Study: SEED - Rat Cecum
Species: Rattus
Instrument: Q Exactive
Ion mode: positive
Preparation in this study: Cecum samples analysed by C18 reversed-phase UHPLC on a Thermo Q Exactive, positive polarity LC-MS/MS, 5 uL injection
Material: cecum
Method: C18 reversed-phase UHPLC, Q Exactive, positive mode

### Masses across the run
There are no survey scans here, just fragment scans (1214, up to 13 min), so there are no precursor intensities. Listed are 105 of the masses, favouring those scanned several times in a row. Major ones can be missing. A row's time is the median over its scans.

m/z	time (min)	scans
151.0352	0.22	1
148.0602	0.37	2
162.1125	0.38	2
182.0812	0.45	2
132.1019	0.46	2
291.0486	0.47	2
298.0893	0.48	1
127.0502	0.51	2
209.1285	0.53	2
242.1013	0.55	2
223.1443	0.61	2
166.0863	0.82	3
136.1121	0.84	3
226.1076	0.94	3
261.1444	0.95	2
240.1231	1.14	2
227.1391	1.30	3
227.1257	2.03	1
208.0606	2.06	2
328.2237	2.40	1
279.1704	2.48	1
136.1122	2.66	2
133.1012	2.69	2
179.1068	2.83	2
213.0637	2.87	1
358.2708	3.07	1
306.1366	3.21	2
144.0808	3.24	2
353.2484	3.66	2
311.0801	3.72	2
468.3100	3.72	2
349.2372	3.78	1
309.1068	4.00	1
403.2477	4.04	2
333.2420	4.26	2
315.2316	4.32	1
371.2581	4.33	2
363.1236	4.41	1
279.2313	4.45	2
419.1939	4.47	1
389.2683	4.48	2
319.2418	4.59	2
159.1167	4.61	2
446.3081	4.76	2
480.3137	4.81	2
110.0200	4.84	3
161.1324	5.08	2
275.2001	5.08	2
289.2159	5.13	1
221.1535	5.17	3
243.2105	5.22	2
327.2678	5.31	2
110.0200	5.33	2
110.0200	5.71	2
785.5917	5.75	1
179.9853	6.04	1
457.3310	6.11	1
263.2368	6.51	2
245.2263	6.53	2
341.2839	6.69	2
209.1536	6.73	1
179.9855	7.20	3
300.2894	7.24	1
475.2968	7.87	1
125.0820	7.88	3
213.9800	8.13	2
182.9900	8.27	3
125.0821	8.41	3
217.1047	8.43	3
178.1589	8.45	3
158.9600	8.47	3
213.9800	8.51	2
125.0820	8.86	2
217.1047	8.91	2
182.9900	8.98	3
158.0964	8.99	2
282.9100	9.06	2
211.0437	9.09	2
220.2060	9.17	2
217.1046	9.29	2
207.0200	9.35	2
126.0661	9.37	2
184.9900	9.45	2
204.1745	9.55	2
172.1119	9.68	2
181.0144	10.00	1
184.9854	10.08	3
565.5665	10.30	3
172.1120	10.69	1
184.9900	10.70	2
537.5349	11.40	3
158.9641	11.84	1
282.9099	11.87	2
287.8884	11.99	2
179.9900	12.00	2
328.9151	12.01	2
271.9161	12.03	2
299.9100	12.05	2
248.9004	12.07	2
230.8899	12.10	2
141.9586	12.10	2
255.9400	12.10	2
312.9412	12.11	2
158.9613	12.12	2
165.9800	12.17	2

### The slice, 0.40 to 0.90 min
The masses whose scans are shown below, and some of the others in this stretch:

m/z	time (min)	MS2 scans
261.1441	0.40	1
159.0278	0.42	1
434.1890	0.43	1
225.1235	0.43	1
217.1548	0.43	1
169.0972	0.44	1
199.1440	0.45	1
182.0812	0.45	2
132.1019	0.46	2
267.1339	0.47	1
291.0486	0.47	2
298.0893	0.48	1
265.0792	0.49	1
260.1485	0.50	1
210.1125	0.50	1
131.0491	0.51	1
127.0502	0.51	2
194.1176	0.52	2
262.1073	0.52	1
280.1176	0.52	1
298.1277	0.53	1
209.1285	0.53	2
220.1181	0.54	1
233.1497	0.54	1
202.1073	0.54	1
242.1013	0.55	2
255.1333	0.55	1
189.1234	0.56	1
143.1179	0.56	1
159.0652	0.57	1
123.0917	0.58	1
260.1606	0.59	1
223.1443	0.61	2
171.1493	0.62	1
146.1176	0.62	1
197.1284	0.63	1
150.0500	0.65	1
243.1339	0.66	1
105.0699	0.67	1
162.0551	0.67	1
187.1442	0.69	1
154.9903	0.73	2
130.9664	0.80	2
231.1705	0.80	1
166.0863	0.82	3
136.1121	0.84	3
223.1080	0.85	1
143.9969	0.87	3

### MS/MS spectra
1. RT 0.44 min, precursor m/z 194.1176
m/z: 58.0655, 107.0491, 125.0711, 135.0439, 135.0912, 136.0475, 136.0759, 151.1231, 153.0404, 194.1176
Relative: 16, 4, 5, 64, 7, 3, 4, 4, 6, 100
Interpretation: Likely formula C11H15NO2 ([M+H]+, ion C11H16NO2+). This scan alone may not settle the call.
Peak formulas, by exact mass: 58.0655 C3H8N+ | 107.0491 C7H7O+ | 135.0439 C8H7O2+ | 136.0759 C8H10NO+ | 194.1176 precursor

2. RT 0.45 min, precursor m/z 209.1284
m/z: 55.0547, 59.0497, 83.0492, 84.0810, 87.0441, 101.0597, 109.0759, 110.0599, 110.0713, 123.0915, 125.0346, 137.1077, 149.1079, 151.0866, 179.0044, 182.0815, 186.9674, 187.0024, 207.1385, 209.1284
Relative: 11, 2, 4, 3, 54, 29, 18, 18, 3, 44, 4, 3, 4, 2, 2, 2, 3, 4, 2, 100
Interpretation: Composition C11H17N2O2+; not identified further.
Peak formulas, by exact mass: 55.0547 C4H7+ | 83.0492 C5H7O+ | 84.0810 C5H10N+ | 87.0441 C4H7O2+ | 101.0597 C5H9O2+ | 109.0759 C6H9N2+ | 110.0599 C6H8NO+ | 123.0915 C7H11N2+ | 125.0346 C5H5N2O2+ | 137.1077 C8H13N2+ | 149.1079 C9H13N2+ | 209.1284 precursor

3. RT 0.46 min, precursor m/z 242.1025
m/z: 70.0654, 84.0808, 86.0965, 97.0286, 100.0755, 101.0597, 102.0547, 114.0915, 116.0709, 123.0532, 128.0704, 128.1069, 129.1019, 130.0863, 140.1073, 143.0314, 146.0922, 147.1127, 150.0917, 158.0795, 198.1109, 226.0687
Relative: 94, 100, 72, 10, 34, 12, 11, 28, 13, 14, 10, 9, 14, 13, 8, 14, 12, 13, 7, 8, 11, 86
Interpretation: Composition C11H16NO5+; not identified further. Class: Carboxylic acids and derivatives. This scan alone may not settle the call.
Peak formulas, by exact mass: 70.0654 C4H8N+ | 84.0808 C5H10N+ | 86.0965 C5H12N+ | 97.0286 C5H5O2+ | 100.0755 C5H10NO+ | 101.0597 C5H9O2+ | 102.0547 C4H8NO2+ | 114.0915 C6H12NO+ | 116.0709 C5H10NO2+ | 128.0704 C6H10NO2+ | 128.1069 C7H14NO+ | 130.0863 C6H12NO2+ | 140.1073 C8H14NO+ | 150.0917 C9H12NO+
Candidates for C11H15NO5 [M+H]+, with the chance of each: O=C(O)CC=CCC(=O)N1CCCC1C(=O)O (in silico) (0.07) | 2-[[(2E,4E)-hexa-2,4-dienoyl]amino]pentanedioic acid, CC=CC=CC(=O)NC(CCC(=O)O)C(=O)O (0.05) | not listed (0.88)

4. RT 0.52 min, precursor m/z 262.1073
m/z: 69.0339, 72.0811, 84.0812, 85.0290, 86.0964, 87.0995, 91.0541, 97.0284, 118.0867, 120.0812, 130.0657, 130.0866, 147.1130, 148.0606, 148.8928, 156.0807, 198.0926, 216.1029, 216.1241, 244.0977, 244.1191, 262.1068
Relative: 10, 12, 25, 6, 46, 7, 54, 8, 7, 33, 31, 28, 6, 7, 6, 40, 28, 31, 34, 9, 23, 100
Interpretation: Composition C14H16NO4+; not identified further.
Peak formulas, by exact mass: 69.0339 C4H5O+ | 72.0811 C4H10N+ | 84.0812 C5H10N+ | 85.0290 C4H5O2+ | 91.0541 C7H7+ | 97.0284 C5H5O2+ | 120.0812 C8H10N+ | 130.0657 C9H8N+ | 130.0866 C6H12NO2+ | 148.0606 C5H10NO4+ | 156.0807 C11H10N+ | 244.0977 C14H14NO3+ | 262.1068 precursor

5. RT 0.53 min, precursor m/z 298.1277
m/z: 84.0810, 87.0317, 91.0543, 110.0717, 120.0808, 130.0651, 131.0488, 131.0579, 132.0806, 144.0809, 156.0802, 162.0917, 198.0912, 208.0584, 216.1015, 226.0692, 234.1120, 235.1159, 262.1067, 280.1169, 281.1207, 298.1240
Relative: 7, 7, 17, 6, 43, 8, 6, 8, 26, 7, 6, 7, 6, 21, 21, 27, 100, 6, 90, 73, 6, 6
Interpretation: Level 3: related to the [M+H]+ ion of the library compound, O=CC(NC(Cc1ccccc1)C(=O)O)C(O)C(O)C(O)CO, with -CH2O (-30.0106 Da). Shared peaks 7, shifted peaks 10. So [M+H]+ of C14H19NO6. The scaffold is a hypothesis.
Peak formulas, by exact mass: 91.0543 C7H7+ | 120.0808 C8H10N+ | 130.0651 C9H8N+ | 131.0488 C9H7O+ | 132.0806 C9H10N+ | 144.0809 C10H10N+ | 156.0802 C11H10N+ | 162.0917 C10H12NO+ | 198.0912 C13H12NO+ | 216.1015 C13H14NO2+ | 234.1120 C13H16NO3+ | 262.1067 C14H16NO4+ | 280.1169 C14H18NO5+

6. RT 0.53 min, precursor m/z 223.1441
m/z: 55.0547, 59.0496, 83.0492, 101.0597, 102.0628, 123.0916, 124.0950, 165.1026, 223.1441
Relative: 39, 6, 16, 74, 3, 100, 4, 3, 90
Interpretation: Tentative composition C12H19N2O2+.
Peak formulas, by exact mass: 55.0547 C4H7+ | 59.0496 C3H7O+ | 83.0492 C5H7O+ | 101.0597 C5H9O2+ | 123.0916 C7H11N2+ | 223.1441 precursor

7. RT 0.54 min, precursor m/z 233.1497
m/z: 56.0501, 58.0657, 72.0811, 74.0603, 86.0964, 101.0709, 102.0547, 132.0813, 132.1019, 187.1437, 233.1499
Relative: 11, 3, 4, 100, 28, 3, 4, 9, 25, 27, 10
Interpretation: Likely formula C10H20N2O4 ([M+H]+, ion C10H21N2O4+). Class: Carboxylic acids and derivatives.
Peak formulas, by exact mass: 56.0501 C3H6N+ | 74.0603 C3H8NO+ | 86.0964 C5H12N+ | 102.0547 C4H8NO2+ | 132.0813 C9H10N+ | 132.1019 C6H14NO2+ | 187.1437 C9H19N2O2+ | 233.1499 precursor

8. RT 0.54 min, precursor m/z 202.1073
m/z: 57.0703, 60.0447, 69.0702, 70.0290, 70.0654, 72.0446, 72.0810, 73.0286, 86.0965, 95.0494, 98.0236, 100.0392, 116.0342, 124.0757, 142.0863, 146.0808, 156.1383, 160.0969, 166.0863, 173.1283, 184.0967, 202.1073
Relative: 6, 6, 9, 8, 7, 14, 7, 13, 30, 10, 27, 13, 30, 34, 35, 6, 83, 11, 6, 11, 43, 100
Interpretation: [M+H-H2O]+ of C9H17NO5, probably pantothenic acid, CC(C)(CO)C(O)C(=O)NCCC(=O)O. Class: Organooxygen compounds.
Peak formulas, by exact mass: 57.0703 C4H9+ | 60.0447 C2H6NO+ | 69.0702 C5H9+ | 70.0290 C3H4NO+ | 70.0654 C4H8N+ | 72.0446 C3H6NO+ | 72.0810 C4H10N+ | 73.0286 C3H5O2+ | 86.0965 C5H12N+ | 95.0494 C6H7O+ | 98.0236 C4H4NO2+ | 100.0392 C4H6NO2+ | 116.0342 C4H6NO3+ (*C(=O)NCCC(=O)O) | 124.0757 C7H10NO+ | 142.0863 C7H12NO2+ | 146.0808 C6H12NO3+ (*NC(=O)C(O)C(C)(C)CO) | 160.0969 C7H14NO3+ | 166.0863 C9H12NO2+ | 184.0967 C9H14NO3+ | 202.1073 precursor
Candidates for C9H17NO5 [M+H-H2O]+, with the chance of each: pantothenic acid, CC(C)(CO)C(O)C(=O)NCCC(=O)O (0.88) | not listed (0.12)

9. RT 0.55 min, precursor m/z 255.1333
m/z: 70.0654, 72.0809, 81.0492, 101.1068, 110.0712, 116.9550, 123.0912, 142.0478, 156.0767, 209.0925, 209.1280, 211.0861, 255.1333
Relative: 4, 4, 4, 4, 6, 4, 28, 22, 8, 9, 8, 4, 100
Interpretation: Likely formula C12H18N2O4 ([M+H]+, ion C12H19N2O4+). Class: Carboxylic acids and derivatives. This scan alone may not settle the call.
Peak formulas, by exact mass: 70.0654 C4H8N+ | 72.0809 C4H10N+ | 101.1068 C5H13N2+ | 123.0912 C7H11N2+ | 209.0925 C10H13N2O3+ | 209.1280 C11H17N2O2+ | 255.1333 precursor
Candidates for C12H18N2O4 [M+H]+, with the chance of each: Pyridosine, Cc1cc(=O)c(O)cn1CCCCC(N)C(=O)O (0.16) | Furosine, NC(CCCCNCC(=O)c1ccco1)C(=O)O (0.08) | not listed (0.76)

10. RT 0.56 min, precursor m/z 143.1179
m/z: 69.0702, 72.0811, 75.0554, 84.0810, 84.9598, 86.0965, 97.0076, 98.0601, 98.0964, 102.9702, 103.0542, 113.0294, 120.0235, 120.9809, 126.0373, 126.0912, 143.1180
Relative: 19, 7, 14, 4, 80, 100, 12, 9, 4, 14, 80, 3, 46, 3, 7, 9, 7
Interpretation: Tentative composition C7H15N2O+. Possibly formed in the source. Much of the strong signal is not assigned to this ion.

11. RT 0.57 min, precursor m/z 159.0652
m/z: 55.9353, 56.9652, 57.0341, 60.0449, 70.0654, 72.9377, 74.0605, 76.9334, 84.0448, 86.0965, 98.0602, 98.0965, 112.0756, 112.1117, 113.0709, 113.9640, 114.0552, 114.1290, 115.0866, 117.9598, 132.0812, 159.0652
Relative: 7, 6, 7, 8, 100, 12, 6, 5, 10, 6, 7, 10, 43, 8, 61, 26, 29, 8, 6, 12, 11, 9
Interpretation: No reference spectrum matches. No confident formula. Small ions: 114.0552 C5H8NO2+, 113.0709 C5H9N2O+, 98.0602 C5H8NO+, 84.0448 C4H6NO+, 57.0341 C3H5O+.

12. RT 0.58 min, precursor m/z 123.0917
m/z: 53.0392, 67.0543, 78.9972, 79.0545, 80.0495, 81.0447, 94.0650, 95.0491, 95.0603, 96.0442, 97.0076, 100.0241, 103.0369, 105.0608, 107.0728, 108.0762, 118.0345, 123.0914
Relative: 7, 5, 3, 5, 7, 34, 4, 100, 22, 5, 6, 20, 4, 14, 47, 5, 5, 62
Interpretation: Tentative composition C7H11N2+.

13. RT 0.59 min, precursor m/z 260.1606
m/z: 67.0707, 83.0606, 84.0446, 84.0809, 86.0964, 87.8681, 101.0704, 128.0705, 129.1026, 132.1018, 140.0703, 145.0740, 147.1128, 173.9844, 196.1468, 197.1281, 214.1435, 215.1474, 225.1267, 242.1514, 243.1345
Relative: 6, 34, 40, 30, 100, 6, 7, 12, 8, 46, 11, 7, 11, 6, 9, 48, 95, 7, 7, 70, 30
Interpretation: Likely formula C11H21N3O4 ([M+H]+, ion C11H22N3O4+). Class: Carboxylic acids and derivatives.
Peak formulas, by exact mass: 83.0606 C4H7N2+ | 84.0446 C4H6NO+ | 84.0809 C5H10N+ | 86.0964 C5H12N+ | 101.0704 C4H9N2O+ | 128.0705 C6H10NO2+ | 129.1026 C6H13N2O+ | 132.1018 C6H14NO2+ | 140.0703 C7H10NO2+ | 147.1128 C6H15N2O2+ | 197.1281 C10H17N2O2+ | 243.1345 C11H19N2O4+

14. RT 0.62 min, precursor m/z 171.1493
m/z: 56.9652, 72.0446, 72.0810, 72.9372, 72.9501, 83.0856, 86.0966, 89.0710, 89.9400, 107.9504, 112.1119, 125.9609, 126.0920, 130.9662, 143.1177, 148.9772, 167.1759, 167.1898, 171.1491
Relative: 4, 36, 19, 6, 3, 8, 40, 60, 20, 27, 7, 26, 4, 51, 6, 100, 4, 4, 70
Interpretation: Tentative composition C9H19N2O+.

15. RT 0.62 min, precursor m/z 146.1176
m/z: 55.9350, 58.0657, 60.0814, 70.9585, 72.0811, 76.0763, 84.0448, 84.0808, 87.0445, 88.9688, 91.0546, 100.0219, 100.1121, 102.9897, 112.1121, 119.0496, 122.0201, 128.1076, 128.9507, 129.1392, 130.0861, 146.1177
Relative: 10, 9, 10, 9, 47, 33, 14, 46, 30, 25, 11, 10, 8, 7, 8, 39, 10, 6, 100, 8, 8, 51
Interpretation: Composition C7H16NO2+; not identified further.

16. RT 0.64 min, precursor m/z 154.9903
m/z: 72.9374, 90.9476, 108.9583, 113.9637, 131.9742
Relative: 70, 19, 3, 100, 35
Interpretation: Likely inorganic or metal-containing ion.

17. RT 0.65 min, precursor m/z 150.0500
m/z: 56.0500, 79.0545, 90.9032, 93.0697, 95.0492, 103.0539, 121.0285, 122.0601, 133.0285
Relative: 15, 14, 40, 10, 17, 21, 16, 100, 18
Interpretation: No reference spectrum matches. No confident formula. Small ions: 103.0539 C8H7+, 79.0545 C6H7+.

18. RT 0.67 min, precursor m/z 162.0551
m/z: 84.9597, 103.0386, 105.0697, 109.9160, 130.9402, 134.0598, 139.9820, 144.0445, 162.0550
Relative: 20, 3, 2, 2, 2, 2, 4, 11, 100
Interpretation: Composition C9H8NO2+; not identified further.

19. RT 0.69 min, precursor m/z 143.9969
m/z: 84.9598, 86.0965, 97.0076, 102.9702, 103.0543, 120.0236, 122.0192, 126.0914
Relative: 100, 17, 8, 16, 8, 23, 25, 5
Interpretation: Likely inorganic or metal-containing ion. This scan alone may not settle the call.

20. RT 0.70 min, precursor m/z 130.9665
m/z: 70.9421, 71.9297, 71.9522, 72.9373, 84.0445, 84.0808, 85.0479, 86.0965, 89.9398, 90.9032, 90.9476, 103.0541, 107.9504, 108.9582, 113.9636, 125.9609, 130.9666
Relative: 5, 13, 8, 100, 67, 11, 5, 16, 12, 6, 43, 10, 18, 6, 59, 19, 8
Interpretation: Reads as iron adduct ion (FeC2H5NO2+).

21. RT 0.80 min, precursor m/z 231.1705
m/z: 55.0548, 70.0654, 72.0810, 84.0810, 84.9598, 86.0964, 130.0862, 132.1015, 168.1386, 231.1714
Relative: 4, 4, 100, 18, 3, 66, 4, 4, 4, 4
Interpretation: ValylIsoleucine, C11H22N2O3, [M+H]+, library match (level 2). SMILES CCC(C)C(NC(=O)C(N)C(C)C)C(=O)O No standard was run, so an isomer is possible. (Carboxylic acids and derivatives).
Peak formulas, by exact mass: 55.0548 C4H7+ | 70.0654 C4H8N+ | 72.0810 C4H10N+ | 84.0810 C5H10N+ | 86.0964 C5H12N+ | 132.1015 C6H14NO2+ | 231.1714 precursor

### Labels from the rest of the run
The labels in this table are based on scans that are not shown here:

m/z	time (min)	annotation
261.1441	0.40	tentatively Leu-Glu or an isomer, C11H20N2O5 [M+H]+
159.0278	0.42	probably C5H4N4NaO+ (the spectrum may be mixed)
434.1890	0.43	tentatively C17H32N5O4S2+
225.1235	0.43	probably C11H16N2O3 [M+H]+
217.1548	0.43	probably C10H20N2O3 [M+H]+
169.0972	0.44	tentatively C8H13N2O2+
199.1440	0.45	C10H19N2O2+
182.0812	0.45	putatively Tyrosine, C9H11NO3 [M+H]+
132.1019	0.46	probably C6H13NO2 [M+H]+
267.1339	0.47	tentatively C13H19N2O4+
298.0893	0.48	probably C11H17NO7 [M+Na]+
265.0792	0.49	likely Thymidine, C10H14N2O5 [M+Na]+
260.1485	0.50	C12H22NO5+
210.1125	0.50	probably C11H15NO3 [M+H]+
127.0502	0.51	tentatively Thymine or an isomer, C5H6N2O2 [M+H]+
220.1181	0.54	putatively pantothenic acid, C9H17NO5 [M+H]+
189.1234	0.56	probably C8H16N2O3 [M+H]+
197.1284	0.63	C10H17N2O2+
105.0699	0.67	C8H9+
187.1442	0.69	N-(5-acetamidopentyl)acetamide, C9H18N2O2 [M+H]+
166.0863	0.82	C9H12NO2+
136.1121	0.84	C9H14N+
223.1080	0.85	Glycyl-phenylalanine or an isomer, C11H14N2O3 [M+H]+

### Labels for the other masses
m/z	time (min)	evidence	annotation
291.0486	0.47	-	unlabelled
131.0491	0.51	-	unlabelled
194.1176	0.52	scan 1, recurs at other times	probably C11H15NO2 [M+H]+ (perhaps background, or a peak's tail)
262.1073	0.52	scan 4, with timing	probably [M+H-2H2O]+ of the molecule that gives 298.1277 (C14H19NO6)
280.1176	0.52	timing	probably [M+H-H2O]+ of the molecule that gives 298.1277 (C14H19NO6)
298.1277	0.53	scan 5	probably C14H19NO6 [M+H]+
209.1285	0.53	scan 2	C11H17N2O2+
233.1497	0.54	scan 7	probably C10H20N2O4 [M+H]+
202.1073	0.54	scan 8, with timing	probably [M+H-H2O]+ of the molecule that gives 220.1181 (putatively pantothenic acid)
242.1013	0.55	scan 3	probably C11H16NO5+
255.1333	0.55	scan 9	probably C12H18N2O4 [M+H]+
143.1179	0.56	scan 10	tentatively C7H15N2O+ (the spectrum may be mixed)
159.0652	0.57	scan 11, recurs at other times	unlabelled (perhaps background, or a peak's tail)
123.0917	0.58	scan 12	tentatively C7H11N2+
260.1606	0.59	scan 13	probably C11H21N3O4 [M+H]+
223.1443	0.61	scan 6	tentatively C12H19N2O2+
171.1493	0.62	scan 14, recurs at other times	tentatively C9H19N2O+ (perhaps background, or a peak's tail)
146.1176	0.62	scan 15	probably C7H16NO2+
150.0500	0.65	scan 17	unlabelled
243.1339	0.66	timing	probably [M+H-NH3]+ of the molecule that gives 260.1606 (C11H21N3O4)
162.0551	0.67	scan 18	probably C9H8NO2+
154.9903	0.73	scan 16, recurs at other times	probably an inorganic or metal-containing ion (perhaps background, or a peak's tail)
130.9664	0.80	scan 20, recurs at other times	probably an iron adduct ion (perhaps background, or a peak's tail)
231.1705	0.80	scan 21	putatively ValylIsoleucine or an isomer, C11H22N2O3 [M+H]+
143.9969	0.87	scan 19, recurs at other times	probably an inorganic or metal-containing ion (perhaps background, or a peak's tail)

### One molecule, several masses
- At 0.53 min, 3 masses probably come from one molecule, C14H19NO6: 298.1277 [M+H]+, 280.1176 [M+H-H2O]+ and 262.1073 [M+H-2H2O]+.
- At 0.54 min, 2 masses probably come from one molecule, putatively pantothenic acid (C9H17NO5): 220.1181 [M+H]+ and 202.1073 [M+H-H2O]+.
- At 0.59 min, 2 masses probably come from one molecule, C11H21N3O4: 260.1606 [M+H]+ and 243.1339 [M+H-NH3]+.